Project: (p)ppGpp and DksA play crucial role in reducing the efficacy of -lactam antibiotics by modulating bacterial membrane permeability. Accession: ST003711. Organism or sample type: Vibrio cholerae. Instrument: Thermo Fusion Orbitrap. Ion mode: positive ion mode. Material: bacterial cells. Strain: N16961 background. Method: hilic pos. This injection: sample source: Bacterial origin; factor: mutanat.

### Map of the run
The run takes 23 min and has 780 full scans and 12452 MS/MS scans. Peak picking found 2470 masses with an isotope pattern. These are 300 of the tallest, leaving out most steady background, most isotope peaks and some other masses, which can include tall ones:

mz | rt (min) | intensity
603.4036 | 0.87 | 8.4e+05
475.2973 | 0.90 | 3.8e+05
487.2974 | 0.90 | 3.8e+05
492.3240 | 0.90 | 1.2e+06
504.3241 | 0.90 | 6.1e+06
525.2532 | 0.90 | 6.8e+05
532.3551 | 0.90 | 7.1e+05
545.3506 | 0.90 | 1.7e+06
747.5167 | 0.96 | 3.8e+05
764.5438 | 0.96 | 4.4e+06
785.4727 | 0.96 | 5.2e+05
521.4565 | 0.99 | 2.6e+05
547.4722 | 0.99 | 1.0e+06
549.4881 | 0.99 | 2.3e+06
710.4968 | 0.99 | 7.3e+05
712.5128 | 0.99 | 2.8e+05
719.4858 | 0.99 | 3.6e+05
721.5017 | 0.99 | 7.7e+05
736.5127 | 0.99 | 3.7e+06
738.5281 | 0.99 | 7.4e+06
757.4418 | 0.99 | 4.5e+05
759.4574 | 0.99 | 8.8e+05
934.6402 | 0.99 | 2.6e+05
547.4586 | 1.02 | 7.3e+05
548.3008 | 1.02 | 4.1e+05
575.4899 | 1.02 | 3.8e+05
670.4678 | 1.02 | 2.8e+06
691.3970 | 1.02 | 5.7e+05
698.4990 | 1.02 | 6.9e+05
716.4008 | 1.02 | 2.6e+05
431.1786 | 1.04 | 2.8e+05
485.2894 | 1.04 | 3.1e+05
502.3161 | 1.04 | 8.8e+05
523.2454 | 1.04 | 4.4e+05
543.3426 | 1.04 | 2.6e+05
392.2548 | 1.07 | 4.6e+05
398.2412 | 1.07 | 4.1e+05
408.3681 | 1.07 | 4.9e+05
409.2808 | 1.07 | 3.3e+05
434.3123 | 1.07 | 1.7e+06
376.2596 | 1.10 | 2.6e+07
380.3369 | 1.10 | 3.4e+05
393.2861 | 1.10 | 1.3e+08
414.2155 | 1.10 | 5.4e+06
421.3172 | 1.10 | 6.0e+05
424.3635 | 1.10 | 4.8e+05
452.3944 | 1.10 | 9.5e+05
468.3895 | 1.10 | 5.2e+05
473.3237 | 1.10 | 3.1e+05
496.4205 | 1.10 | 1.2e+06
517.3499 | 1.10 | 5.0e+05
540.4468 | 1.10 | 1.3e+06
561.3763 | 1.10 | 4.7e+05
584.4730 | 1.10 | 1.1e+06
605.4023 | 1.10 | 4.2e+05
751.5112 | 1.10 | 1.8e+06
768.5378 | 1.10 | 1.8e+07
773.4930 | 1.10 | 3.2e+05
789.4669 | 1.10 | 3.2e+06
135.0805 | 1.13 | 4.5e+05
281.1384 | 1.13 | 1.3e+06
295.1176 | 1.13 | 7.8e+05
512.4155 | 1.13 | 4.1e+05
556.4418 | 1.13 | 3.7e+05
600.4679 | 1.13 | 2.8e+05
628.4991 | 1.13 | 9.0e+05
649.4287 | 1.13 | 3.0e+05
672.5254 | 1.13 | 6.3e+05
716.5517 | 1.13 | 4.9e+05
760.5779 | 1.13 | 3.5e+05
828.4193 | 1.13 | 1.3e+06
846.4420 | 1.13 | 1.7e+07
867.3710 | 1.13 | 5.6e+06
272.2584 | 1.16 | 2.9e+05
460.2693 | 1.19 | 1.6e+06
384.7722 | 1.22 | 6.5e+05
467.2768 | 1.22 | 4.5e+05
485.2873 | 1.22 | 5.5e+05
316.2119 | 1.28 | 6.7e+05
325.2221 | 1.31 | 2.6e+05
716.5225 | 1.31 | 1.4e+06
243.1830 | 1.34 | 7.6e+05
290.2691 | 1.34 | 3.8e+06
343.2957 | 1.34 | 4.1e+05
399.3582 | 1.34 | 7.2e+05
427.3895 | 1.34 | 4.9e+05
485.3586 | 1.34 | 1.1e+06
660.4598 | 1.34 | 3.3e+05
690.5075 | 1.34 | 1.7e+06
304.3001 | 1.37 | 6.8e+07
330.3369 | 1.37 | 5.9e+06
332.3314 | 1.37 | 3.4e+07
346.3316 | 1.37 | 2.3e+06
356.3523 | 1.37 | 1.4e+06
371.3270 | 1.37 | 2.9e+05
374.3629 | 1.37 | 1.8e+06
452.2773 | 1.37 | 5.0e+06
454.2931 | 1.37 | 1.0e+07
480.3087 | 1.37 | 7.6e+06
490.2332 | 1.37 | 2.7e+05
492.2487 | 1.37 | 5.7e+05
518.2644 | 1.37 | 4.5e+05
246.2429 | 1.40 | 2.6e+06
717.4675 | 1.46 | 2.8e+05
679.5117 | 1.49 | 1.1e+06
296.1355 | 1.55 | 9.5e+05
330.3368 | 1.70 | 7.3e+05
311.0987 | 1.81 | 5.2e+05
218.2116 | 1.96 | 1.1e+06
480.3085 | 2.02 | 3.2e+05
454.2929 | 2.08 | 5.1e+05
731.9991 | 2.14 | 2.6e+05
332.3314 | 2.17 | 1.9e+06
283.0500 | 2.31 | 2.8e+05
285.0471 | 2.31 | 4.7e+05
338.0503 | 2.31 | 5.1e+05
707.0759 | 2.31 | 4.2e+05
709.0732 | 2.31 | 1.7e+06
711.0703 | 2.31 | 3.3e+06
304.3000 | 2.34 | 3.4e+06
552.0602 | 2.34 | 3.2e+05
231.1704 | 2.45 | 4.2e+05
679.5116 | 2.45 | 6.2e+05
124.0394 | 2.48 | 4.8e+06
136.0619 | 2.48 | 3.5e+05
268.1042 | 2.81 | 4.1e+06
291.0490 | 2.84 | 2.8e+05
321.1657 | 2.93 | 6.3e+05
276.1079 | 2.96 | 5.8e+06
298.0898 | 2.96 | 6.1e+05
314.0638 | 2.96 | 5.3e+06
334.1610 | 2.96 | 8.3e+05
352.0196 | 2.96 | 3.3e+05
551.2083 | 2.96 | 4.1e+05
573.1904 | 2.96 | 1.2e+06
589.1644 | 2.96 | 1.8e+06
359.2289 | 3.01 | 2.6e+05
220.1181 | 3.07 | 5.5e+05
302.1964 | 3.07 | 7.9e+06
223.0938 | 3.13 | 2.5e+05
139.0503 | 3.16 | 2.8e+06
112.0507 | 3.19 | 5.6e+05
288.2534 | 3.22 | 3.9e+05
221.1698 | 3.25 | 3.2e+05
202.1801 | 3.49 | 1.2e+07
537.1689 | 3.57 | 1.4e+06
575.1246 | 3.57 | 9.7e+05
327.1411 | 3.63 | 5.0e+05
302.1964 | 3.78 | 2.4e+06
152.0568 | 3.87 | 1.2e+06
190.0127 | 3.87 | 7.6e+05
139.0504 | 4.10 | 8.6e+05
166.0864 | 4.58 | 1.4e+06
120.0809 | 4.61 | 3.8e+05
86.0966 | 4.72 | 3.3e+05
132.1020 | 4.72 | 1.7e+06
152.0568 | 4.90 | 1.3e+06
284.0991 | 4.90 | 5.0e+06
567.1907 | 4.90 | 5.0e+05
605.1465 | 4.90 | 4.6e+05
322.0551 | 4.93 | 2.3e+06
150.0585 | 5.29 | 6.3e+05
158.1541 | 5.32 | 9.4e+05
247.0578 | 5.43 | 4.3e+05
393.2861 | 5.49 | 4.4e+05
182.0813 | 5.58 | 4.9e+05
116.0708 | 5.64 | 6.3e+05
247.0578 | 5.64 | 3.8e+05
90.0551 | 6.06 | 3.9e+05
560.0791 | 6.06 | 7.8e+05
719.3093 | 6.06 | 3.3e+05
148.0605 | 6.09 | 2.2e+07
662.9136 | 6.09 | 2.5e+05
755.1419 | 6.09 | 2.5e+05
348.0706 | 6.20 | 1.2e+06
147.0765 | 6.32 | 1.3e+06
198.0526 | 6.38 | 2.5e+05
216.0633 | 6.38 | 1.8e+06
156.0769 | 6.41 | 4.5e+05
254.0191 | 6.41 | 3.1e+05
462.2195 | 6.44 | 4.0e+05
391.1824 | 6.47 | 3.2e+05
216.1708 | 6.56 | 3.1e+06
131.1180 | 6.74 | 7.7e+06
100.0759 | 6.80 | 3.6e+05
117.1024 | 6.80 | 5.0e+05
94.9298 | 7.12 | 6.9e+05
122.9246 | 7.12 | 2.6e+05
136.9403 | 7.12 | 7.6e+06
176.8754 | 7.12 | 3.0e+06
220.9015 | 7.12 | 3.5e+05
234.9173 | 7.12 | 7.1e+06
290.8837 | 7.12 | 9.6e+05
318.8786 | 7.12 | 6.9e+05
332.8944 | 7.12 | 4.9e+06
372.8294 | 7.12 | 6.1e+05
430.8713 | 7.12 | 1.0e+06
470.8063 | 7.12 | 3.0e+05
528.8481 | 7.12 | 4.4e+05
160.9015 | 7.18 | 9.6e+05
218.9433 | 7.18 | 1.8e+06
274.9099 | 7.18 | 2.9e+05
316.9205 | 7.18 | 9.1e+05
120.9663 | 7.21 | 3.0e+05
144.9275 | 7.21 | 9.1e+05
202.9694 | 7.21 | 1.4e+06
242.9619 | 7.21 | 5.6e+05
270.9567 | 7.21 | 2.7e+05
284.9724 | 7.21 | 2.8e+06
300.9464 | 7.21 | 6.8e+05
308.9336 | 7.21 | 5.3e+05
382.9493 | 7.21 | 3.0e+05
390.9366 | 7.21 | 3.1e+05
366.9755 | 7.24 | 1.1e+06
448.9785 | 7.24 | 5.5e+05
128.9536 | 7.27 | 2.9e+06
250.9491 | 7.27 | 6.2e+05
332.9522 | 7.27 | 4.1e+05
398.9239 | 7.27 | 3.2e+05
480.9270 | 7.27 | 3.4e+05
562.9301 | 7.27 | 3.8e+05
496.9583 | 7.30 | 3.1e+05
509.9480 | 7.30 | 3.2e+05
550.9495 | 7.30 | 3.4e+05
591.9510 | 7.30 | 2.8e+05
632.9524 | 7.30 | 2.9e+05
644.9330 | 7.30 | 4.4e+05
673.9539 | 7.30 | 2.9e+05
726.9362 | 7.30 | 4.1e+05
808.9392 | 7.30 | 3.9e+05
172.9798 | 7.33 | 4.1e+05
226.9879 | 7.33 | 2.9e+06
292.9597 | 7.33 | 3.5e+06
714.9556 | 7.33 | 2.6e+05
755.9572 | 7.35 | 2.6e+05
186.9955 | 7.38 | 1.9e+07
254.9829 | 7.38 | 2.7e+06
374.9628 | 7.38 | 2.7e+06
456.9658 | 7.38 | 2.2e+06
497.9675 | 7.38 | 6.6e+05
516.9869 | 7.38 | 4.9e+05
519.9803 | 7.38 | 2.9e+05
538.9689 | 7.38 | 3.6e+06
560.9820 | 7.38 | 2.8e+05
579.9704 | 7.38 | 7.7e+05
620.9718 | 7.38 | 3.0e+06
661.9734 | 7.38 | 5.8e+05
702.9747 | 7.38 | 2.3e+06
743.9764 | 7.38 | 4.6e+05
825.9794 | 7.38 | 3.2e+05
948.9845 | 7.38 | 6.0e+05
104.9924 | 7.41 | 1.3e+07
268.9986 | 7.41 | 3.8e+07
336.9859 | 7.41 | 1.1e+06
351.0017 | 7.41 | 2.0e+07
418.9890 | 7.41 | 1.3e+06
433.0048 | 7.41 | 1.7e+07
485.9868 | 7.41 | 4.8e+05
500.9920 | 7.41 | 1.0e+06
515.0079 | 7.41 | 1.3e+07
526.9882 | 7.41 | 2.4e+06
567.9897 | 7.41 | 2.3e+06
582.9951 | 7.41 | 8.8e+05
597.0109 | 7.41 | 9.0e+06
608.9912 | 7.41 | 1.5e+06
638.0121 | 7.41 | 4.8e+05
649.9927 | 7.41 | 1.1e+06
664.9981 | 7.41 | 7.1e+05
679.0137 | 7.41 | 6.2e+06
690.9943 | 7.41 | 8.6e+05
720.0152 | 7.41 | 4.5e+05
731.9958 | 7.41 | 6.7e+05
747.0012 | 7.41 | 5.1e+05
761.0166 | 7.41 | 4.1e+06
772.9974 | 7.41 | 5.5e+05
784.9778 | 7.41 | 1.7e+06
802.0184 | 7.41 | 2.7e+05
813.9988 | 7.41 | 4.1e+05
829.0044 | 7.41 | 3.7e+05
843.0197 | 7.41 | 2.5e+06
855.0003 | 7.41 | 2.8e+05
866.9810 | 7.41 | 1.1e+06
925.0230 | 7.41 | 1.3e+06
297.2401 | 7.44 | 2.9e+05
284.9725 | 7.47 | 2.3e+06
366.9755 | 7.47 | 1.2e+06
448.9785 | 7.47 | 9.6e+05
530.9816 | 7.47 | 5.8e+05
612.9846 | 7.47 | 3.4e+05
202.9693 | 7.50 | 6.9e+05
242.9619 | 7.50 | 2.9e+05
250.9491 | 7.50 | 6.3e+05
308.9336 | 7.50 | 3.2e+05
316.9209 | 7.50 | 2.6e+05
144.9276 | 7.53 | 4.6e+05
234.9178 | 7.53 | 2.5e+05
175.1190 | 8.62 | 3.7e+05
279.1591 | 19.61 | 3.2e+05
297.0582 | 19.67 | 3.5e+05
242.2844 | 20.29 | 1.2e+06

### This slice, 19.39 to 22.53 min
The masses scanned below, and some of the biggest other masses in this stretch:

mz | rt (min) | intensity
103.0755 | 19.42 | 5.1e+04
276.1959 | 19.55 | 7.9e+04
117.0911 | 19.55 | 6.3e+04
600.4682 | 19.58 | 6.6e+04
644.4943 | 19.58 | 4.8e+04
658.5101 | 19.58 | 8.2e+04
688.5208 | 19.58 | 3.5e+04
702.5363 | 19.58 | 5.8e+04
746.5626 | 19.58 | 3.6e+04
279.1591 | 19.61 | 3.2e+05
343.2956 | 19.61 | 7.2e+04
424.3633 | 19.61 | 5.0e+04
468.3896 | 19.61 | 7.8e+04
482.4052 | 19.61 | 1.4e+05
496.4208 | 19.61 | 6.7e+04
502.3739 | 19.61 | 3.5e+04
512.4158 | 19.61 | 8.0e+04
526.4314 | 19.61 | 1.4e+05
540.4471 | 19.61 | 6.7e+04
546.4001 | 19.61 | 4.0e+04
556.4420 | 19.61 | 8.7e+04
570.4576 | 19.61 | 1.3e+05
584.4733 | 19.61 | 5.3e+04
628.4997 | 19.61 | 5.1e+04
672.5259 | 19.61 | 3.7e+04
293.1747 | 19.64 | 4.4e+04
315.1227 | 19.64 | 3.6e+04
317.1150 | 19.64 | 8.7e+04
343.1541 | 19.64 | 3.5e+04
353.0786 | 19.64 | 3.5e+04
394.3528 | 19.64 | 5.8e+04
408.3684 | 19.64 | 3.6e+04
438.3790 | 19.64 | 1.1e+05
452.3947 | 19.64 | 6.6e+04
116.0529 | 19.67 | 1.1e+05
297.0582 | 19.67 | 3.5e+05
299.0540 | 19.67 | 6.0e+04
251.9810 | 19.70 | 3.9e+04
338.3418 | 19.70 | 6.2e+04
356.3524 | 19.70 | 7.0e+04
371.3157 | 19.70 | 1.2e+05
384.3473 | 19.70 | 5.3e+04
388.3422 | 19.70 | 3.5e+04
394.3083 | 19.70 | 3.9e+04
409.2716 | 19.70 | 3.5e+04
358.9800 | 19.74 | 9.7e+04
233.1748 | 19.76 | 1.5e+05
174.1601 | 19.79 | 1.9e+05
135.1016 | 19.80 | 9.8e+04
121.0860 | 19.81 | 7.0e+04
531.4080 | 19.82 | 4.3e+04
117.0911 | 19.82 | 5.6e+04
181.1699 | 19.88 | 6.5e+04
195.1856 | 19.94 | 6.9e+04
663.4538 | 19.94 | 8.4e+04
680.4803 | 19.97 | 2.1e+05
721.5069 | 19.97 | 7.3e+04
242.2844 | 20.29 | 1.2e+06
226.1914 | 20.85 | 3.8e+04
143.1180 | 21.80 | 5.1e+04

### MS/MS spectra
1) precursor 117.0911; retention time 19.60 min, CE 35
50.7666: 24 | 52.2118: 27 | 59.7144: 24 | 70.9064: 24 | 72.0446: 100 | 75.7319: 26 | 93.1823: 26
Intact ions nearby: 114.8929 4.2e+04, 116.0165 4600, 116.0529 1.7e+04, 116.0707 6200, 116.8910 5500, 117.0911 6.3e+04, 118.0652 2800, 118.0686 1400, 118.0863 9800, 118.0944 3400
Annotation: Composition C6H13O2+; not identified further. This scan alone may not settle the call. Much of the strong signal is not assigned to this ion.

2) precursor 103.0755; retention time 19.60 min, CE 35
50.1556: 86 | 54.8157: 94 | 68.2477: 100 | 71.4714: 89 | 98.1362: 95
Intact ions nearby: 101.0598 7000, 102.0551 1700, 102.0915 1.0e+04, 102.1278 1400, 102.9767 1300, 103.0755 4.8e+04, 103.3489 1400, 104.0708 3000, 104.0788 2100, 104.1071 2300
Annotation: Composition C5H11O2+; not identified further. This scan alone may not settle the call. Much of the strong signal is not assigned to this ion.

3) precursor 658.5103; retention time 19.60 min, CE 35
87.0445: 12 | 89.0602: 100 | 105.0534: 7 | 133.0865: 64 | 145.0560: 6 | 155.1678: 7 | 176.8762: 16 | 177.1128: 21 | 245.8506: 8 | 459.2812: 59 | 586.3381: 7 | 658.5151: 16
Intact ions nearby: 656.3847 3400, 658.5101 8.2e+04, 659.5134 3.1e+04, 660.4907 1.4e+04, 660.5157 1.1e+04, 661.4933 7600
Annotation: Ion C33H72NO11+, likely [M+NH4]+ of C33H68O11; structure open. Confidence 0.77.
Annotated peaks: 87.0445 C4H7O2+; 89.0602 C4H9O2+; 133.0865 C6H13O3+; 177.1128 C8H17O4+; 459.2812 C20H43O11+; 658.5151 C33H72NO11+ (precursor)
Ranked candidates for C33H68O11 [M+NH4]+: C13-Alcohol-10-ethoxylate, CCCCCCCCCCCCCOCCOCCOCCOCCOCCOCCOCCOCCOCCOCCO, p=23%; CCCCCCCCCCCC(C)OCCOCCOCCOCCOCCOCCOCCOCCOCCOCCO, p=20%; CC(C)CCCCCCCCCCOCCOCCOCCOCCOCCOCCOCCOCCOCCOCCO, p=5%; none of these, p=52%

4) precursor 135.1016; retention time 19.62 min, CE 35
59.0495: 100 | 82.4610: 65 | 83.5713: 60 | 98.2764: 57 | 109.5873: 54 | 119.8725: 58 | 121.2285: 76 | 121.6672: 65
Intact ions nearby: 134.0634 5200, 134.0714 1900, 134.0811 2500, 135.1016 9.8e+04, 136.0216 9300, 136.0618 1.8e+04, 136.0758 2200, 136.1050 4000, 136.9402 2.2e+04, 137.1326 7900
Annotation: Composition C6H15O3+; not identified further. This scan alone may not settle the call. Much of the strong signal is not assigned to this ion.

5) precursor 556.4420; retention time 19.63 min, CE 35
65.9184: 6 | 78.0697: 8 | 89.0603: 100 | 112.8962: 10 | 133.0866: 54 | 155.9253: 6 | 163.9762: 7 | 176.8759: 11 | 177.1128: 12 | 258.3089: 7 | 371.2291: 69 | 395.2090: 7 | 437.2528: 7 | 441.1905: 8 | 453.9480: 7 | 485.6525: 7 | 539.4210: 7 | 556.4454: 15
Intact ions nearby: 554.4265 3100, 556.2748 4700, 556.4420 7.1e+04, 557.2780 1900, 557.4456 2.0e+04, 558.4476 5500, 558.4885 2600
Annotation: Ion C28H62NO9+, likely [M+NH4]+ of C28H58O9; structure open. The call may need more than this one scan. Confidence 0.70.
Annotated peaks: 89.0603 C4H9O2+; 133.0866 C6H13O3+; 177.1128 C8H17O4+; 371.2291 C16H35O9+; 556.4454 C28H62NO9+ (precursor)
Ranked candidates for C28H58O9 [M+NH4]+: Octaethylene glycol monododecyl ether, CCCCCCCCCCCCOCCOCCOCCOCCOCCOCCOCCOCCO, p=52%; none of these, p=48%

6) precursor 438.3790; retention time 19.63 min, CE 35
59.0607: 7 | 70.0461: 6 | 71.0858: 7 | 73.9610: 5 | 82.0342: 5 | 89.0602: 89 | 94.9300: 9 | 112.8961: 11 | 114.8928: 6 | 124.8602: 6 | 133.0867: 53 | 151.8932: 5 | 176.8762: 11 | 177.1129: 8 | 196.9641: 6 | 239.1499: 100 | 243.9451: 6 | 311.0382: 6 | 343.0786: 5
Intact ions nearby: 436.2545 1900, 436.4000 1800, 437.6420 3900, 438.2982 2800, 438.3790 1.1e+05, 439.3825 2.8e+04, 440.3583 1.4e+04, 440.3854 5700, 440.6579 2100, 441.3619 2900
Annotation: Ion C23H52NO6+, likely [M+NH4]+ of C23H48O6; structure open. This scan alone may not settle the call. Confidence 0.84.
Annotated peaks: 71.0858 C5H11+; 239.1499 C10H23O6+
Ranked candidates for C23H48O6 [M+NH4]+: 2-[2-[2-[2-(2-tridecoxyethoxy)ethoxy]ethoxy]ethoxy]ethanol, CCCCCCCCCCCCCOCCOCCOCCOCCOCCO, p=10%; CCCCCCCCCCCC(C)OCCOCCOCCOCCOCCO (in silico), p=6%; CCCCCCCC(CCCCC)OCCOCCOCCOCCOCCO, p=3%; none of these, p=81%

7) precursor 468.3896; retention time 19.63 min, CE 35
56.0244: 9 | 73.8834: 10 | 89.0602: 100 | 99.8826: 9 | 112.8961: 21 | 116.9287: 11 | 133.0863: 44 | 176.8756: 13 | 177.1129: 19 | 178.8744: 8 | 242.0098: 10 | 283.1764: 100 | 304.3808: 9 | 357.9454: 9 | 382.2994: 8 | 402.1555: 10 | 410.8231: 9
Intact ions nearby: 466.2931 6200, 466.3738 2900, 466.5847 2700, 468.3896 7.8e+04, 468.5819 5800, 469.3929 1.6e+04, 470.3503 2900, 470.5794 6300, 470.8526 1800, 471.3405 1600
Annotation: Ion C24H54NO7+, likely [M+NH4]+ of C24H50O7; structure open. This scan alone may not settle the call. Confidence 0.73.
Annotated peaks: 283.1764 C12H27O7+
Ranked candidates for C24H50O7 [M+NH4]+: Hexaethylene glycol monododecyl ether, CCCCCCCCCCCCOCCOCCOCCOCCOCCOCCO, p=25%; none of these, p=75%

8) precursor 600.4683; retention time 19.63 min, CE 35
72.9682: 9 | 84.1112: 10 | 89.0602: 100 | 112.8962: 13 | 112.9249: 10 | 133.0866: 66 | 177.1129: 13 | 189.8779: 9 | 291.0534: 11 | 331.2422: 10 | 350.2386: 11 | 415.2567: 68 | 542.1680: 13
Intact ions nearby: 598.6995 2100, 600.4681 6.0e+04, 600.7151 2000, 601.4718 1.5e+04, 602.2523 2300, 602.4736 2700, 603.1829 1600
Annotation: [M+NH4]+ of C30H62O10; probably Polidocanol, CCCCCCCCCCCCOCCOCCOCCOCCOCCOCCOCCOCCOCCO or a near isomer. Confidence 0.81. Likely class: Organooxygen compounds.
Annotated peaks: 89.0602 C4H9O2+; 133.0866 C6H13O3+; 177.1129 C8H17O4+; 415.2567 C18H39O10+

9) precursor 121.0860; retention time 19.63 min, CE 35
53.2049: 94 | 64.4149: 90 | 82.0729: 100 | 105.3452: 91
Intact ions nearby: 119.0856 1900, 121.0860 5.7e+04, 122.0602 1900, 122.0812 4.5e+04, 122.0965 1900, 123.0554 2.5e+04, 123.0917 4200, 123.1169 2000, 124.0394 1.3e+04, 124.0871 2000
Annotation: Ion formula probably C5H13O3+. This ion alone may not settle the call. Much of the strong signal is not assigned to this ion.

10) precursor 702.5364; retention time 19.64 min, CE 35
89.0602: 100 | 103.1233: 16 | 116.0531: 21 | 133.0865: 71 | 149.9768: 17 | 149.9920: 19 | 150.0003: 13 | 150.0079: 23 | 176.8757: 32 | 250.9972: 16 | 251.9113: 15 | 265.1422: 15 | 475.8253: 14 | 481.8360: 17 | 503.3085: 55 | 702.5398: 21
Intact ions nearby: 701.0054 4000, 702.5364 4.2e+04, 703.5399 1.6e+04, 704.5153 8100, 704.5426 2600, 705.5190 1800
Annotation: Ion C35H76NO12+, likely [M+NH4]+ of C35H72O12; structure open. This scan alone may not settle the call. Confidence 0.81.
Annotated peaks: 89.0602 C4H9O2+; 133.0865 C6H13O3+; 503.3085 C22H47O12+; 702.5398 C35H76NO12+ (precursor)
Ranked candidates for C35H72O12 [M+NH4]+: CCCCCCCCCCCCCOCCOCCOCCOCCOCCOCCOCCOCCOCCOCCOCCO, p=41%; CC(C)CCCCCCCCCCOCCOCCOCCOCCOCCOCCOCCOCCOCCOCCOCCO, p=3%; none of these, p=56%

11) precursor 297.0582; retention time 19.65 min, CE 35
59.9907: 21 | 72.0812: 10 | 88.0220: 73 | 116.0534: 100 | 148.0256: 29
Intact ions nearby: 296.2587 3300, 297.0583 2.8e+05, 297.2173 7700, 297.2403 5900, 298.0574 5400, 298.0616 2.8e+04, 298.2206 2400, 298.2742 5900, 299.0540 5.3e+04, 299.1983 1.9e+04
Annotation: Ion formula probably C9H17N2O5S2+. Confidence 0.87.
Annotated peaks: 59.9907 CH2NS+; 72.0812 C4H10N+; 88.0220 C3H6NS+; 116.0534 C5H10NS+

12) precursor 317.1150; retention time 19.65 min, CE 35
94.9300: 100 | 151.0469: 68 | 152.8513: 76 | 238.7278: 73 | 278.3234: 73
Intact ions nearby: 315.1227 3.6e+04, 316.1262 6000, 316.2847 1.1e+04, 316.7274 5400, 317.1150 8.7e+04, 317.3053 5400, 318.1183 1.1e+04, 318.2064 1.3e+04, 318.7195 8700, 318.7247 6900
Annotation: Composition C16H22KO4+; not identified further. This ion alone may not settle the call. Much of the strong signal is not assigned to this ion.

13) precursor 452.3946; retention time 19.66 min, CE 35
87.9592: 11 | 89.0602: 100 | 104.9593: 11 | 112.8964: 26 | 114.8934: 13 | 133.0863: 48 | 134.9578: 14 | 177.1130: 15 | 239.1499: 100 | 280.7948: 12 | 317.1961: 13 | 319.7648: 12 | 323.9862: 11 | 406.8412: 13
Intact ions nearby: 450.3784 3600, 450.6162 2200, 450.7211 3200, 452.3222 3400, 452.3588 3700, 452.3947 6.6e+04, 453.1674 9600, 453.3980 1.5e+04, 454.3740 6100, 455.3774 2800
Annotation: Ion C24H54NO6+, likely [M+NH4]+ of C24H50O6; structure open. Confidence 0.78.
Annotated peaks: 239.1499 C10H23O6+
Ranked candidates for C24H50O6 [M+NH4]+: CCCCCCCCCCCCCCOCCOCCOCCOCCOCCO, p=37%; CCCCCCCCCCC(C)CCOCCOCCOCCOCCOCCO (in silico), p=3%; CCCCCCCCCCCCC(C)OCCOCCOCCOCCOCCO (in silico), p=3%; none of these, p=57%

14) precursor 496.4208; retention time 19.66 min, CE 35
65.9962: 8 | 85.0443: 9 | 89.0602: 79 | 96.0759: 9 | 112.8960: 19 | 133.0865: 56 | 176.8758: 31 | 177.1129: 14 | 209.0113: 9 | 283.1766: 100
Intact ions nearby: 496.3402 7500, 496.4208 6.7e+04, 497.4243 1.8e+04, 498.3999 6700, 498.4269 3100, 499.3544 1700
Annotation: Ion C26H58NO7+, likely [M+NH4]+ of C26H54O7; structure open. Confidence 0.88.
Annotated peaks: 283.1766 C12H27O7+

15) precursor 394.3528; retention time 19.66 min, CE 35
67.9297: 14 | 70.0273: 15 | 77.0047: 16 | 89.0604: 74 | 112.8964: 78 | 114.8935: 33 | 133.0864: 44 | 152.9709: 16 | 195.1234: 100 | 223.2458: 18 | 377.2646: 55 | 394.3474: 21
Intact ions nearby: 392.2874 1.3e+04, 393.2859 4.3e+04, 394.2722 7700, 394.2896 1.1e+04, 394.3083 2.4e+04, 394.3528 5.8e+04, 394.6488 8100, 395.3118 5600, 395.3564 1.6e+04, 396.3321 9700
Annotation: Ion C21H48NO5+, likely [M+NH4]+ of C21H44O5; structure open.

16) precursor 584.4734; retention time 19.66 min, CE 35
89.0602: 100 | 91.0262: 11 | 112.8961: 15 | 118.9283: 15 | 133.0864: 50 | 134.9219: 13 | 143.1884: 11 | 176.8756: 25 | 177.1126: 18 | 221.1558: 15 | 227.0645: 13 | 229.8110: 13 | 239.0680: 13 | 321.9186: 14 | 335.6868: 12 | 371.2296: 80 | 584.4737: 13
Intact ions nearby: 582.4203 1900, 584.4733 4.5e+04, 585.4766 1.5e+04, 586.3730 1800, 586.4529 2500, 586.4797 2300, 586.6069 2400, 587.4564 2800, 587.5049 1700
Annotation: Ion C30H66NO9+, likely [M+NH4]+ of C30H62O9; structure open. This scan alone may not settle the call. Confidence 0.77.
Annotated peaks: 89.0602 C4H9O2+; 133.0864 C6H13O3+; 177.1126 C8H17O4+; 371.2296 C16H35O9+; 584.4737 C30H66NO9+ (precursor)
Ranked candidates for C30H62O9 [M+NH4]+: CCCCCCCCCCCCCCOCCOCCOCCOCCOCCOCCOCCOCCO, p=32%; none of these, p=68%

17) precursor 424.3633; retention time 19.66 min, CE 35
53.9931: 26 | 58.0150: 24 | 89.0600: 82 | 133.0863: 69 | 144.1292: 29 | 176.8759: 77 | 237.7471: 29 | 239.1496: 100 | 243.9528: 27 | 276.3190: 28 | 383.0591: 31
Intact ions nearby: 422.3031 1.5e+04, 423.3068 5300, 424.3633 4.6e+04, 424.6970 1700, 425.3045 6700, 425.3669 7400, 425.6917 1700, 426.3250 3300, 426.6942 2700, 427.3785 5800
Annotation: Tentatively Laureth-5, CCCCCCCCCCCCOCCOCCOCCOCCOCCO or a related isomer (C22H46O6, [M+NH4]+). Much of the strong signal is not assigned to this ion.

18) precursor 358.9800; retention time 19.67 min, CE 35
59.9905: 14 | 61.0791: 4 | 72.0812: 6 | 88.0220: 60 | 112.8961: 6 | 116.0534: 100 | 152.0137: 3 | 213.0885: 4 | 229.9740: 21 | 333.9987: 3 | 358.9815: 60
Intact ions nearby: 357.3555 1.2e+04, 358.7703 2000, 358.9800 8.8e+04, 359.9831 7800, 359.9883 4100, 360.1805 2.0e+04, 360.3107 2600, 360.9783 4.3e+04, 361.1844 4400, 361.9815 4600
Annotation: Likely aluminium adduct ion: AlC15H8O7S+. Confidence 0.62.

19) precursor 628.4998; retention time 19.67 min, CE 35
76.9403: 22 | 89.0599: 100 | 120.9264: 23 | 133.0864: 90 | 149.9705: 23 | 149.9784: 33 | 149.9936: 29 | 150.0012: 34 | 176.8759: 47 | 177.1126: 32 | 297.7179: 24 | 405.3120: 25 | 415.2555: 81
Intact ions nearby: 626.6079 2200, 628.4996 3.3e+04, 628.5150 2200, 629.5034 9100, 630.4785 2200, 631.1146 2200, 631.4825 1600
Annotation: Ion C32H70NO10+, likely [M+NH4]+ of C32H66O10; structure open. Confidence 0.75.
Annotated peaks: 89.0599 C4H9O2+; 133.0864 C6H13O3+; 177.1126 C8H17O4+; 415.2555 C18H39O10+
Ranked candidates for C32H66O10 [M+NH4]+: CCCCCCCCCCCCCCOCCOCCOCCOCCOCCOCCOCCOCCOCCO, p=35%; CCCCCCCOCCOCCOCCOCCOCCOCCOCCOCCOCCOCCCCCCC, p=4%; CCCCCCCCOCCOCCOCCOCCOCCOCCOCCOCCOCCOCCCCCC, p=3%; none of these, p=58%

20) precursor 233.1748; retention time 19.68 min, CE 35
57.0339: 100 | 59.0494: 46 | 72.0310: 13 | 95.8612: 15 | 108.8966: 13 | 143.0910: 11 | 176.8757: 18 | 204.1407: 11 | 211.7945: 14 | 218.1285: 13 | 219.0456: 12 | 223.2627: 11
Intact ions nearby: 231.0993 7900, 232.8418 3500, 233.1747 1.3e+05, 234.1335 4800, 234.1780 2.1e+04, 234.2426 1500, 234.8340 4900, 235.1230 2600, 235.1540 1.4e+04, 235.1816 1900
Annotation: Composition C12H25O4+; not identified further. This scan alone may not settle the call. Confidence 0.97.
Annotated peaks: 57.0339 C3H5O+; 59.0494 C3H7O+

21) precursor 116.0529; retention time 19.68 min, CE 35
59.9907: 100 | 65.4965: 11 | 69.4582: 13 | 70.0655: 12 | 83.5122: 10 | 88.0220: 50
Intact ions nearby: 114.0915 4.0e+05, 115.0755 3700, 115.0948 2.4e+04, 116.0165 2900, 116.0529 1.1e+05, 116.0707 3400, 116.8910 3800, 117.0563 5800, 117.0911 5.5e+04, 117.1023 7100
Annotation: Comes out with scan 11, which has this ion among its fragments, so it may be a piece broken off in the ion source. Going by this scan only: Ion C5H10NS+, likely [M+H]+ of C5H9NS; structure open. Confidence 0.85.
Annotated peaks: 59.9907 CH2NS+ (C4H8 lost); 70.0655 C4H8N+ (CH2S lost); 88.0220 C3H6NS+ (C2H4 lost)
Ranked candidates for C5H9NS [M+H]+: Butyl isothiocyanate, CCCCN=C=S, p=23%; 2-isothiocyanatobutane, CCC(C)N=C=S, p=7%; Isobutyl isothiocyanate, CC(C)CN=C=S, p=4%; none of these, p=66%

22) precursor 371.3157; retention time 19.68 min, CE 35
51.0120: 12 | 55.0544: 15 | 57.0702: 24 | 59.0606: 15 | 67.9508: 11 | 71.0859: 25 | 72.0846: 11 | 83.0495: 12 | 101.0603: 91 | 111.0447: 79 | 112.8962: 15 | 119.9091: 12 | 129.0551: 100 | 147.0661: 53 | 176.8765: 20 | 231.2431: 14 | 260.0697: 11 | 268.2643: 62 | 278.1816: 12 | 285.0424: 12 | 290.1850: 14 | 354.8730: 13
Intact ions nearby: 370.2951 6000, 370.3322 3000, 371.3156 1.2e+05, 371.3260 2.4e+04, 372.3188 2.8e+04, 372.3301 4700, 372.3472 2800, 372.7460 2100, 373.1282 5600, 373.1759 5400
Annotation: Likely Di(2-ethylhexyl) adipate, CCCCC(CC)COC(=O)CCCCC(=O)OCC(CC)CCCC (C22H42O4, [M+H]+). Confidence 0.82. Likely class: Fatty Acyls.
Annotated peaks: 55.0544 C4H7+; 57.0702 C4H9+ (*CCCC); 71.0859 C5H11+; 83.0495 C5H7O+; 101.0603 C5H9O2+; 111.0447 C6H7O2+; 129.0551 C6H9O3+; 147.0661 C6H11O4+
Ranked candidates for C22H42O4 [M+H]+: Di(2-ethylhexyl) adipate, CCCCC(CC)COC(=O)CCCCC(=O)OCC(CC)CCCC, p=82%; Dioctyl adipate, CCCCCCCCOC(=O)CCCCC(=O)OCCCCCCCC, p=5%; none of these, p=13%

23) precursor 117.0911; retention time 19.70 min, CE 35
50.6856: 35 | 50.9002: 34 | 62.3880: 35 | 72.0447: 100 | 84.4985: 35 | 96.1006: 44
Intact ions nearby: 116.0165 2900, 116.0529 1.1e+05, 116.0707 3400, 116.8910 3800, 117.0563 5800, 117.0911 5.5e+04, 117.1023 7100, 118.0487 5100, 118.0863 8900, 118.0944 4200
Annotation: Ion C6H13O2+, likely [M+H]+ of C6H12O2; structure open. Much of the strong signal is not assigned to this ion.

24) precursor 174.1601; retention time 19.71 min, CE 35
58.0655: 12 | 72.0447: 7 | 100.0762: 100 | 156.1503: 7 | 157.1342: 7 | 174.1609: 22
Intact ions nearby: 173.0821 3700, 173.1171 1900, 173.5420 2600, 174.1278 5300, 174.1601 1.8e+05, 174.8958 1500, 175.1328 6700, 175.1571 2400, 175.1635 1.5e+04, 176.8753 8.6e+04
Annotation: Tentatively N-[3-(3-aminopropylamino)propyl]acetamide, CC(=O)NCCCNCCCN (C8H19N3O, [M+H]+). Confidence 0.52.
Annotated peaks: 58.0655 C3H8N+; 72.0447 C3H6NO+; 100.0762 C5H10NO+ (C3H10N2 lost); 156.1503 C8H18N3+ (H2O lost); 157.1342 C8H17N2O+ (NH3 lost); 174.1609 C8H20N3O+ (precursor)
Ranked candidates for C8H19N3O [M+H]+: N-[3-(3-aminopropylamino)propyl]acetamide, CC(=O)NCCCNCCCN, p=52%; none of these, p=48%

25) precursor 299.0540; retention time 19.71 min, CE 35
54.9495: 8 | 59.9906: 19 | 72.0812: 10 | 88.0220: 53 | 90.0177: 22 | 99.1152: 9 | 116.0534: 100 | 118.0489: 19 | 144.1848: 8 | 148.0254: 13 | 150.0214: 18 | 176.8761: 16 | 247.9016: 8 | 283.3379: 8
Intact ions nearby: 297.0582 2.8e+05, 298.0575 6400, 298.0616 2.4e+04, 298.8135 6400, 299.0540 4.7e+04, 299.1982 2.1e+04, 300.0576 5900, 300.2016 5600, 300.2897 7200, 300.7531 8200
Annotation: Ion formula probably C9H17N2O5S2+. The selected precursor is its M+2 isotope peak. Confidence 0.64.

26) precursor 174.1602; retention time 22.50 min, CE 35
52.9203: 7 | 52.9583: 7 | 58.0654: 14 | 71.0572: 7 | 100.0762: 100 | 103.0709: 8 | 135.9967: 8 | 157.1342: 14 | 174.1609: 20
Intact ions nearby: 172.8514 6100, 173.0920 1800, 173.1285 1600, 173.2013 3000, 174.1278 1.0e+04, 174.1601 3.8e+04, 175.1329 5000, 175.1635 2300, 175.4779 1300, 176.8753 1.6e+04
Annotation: Ion C8H20N3O+, likely [M+H]+ of C8H19N3O; structure open. Confidence 0.96.
Annotated peaks: 58.0654 C3H8N+; 100.0762 C5H10NO+ (C3H10N2 lost); 157.1342 C8H17N2O+ (NH3 lost); 174.1609 C8H20N3O+ (precursor)
Ranked candidates for C8H19N3O [M+H]+: N-[3-(3-aminopropylamino)propyl]acetamide, CC(=O)NCCCNCCCN, p=23%; none of these, p=77%

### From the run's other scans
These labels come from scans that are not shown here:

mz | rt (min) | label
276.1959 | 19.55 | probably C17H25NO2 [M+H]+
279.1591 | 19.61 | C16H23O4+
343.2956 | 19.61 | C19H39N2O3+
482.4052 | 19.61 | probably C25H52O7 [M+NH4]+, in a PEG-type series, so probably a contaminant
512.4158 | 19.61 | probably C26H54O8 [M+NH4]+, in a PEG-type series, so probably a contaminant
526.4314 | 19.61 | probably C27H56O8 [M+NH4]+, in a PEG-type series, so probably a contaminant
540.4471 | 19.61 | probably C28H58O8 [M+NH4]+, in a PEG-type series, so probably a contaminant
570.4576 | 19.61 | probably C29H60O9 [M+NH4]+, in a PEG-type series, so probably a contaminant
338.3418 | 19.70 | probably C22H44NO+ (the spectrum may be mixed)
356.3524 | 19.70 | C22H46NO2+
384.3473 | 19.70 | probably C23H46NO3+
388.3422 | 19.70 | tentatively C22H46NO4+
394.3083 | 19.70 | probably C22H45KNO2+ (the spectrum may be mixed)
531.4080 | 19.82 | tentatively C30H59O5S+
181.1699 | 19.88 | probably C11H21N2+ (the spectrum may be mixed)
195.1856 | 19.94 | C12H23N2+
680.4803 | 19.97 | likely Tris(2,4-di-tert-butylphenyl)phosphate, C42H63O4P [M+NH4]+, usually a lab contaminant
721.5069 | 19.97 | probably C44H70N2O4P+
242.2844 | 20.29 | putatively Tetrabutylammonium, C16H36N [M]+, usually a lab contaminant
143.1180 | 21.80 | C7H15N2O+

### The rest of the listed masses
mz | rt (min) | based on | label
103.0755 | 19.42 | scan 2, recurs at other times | probably C5H11O2+ (the spectrum may be mixed) (perhaps background, or a peak's tail)
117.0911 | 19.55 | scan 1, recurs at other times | probably C6H13O2+ (the spectrum may be mixed) (perhaps background, or a peak's tail)
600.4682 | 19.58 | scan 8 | likely Polidocanol or an isomer, C30H62O10 [M+NH4]+, usually a lab contaminant
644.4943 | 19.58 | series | likely an ethoxylated polymer, in a series 44.026 Da apart in neutral mass
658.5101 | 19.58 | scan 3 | probably C33H68O11 [M+NH4]+
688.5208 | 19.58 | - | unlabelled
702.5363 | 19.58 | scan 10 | probably C35H72O12 [M+NH4]+
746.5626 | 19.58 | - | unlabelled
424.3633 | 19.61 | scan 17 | tentatively Laureth-5 or an isomer, C22H46O6 [M+NH4]+ (the spectrum may be mixed), usually a lab contaminant
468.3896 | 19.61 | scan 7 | probably C24H50O7 [M+NH4]+, in a PEG-type series, so probably a contaminant
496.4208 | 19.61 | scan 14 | probably C26H54O7 [M+NH4]+, in a PEG-type series, so probably a contaminant
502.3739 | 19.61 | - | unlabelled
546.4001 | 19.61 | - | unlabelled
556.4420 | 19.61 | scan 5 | probably C28H58O9 [M+NH4]+, in a PEG-type series, so probably a contaminant
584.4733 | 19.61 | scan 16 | probably C30H62O9 [M+NH4]+, in a PEG-type series, so probably a contaminant
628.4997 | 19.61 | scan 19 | probably C32H66O10 [M+NH4]+, in a PEG-type series, so probably a contaminant
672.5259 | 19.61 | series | likely an ethoxylated polymer, in a series 44.026 Da apart in neutral mass
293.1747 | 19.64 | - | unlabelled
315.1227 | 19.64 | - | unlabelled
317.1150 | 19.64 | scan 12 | probably C16H22KO4+ (the spectrum may be mixed)
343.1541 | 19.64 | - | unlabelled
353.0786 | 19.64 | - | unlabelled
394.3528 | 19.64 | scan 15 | probably C21H44O5 [M+NH4]+, in a PEG-type series, so probably a contaminant
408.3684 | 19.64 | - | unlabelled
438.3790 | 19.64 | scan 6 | probably C23H48O6 [M+NH4]+, in a PEG-type series, so probably a contaminant
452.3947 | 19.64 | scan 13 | probably C24H50O6 [M+NH4]+, in a PEG-type series, so probably a contaminant
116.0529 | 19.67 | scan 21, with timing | C5H10NS+, probably an in-source fragment of the molecule that gives 297.0582 (tentatively C9H17N2O5S2+)
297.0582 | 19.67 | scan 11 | tentatively C9H17N2O5S2+
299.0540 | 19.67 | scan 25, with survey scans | probably an isotope peak of 297.0582
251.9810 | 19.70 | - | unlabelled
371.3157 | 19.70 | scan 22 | likely Di(2-ethylhexyl) adipate, C22H42O4 [M+H]+, usually a lab contaminant
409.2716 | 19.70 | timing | probably [M+K]+ of the molecule that gives 371.3157 (likely Di(2-ethylhexyl) adipate), usually a lab contaminant
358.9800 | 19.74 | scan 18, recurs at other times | probably an aluminium adduct ion (perhaps background, or a peak's tail)
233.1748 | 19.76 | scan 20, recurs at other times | probably C12H25O4+ (perhaps background, or a peak's tail)
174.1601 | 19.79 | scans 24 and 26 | tentatively N-[3-(3-aminopropylamino)propyl]acetamide, C8H19N3O [M+H]+
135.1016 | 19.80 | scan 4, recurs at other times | probably C6H15O3+ (the spectrum may be mixed) (perhaps background, or a peak's tail)
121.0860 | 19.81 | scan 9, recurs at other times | tentatively C5H13O3+ (the spectrum may be mixed) (perhaps background, or a peak's tail)
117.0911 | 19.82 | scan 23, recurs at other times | probably C6H12O2 [M+H]+ (the spectrum may be mixed) (perhaps background, or a peak's tail)
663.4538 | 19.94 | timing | probably [M+H]+ of the molecule that gives 680.4803 (likely Tris(2,4-di-tert-butylphenyl)phosphate), usually a lab contaminant
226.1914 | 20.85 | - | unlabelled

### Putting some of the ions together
- At 19.70 min, 2 masses probably come from one molecule, likely Di(2-ethylhexyl) adipate (C22H42O4), usually a lab contaminant: 371.3157 [M+H]+ and 409.2716 [M+K]+.
- At 19.97 min, 2 masses probably come from one molecule, likely Tris(2,4-di-tert-butylphenyl)phosphate (C42H63O4P), usually a lab contaminant: 680.4803 [M+NH4]+ and 663.4538 [M+H]+.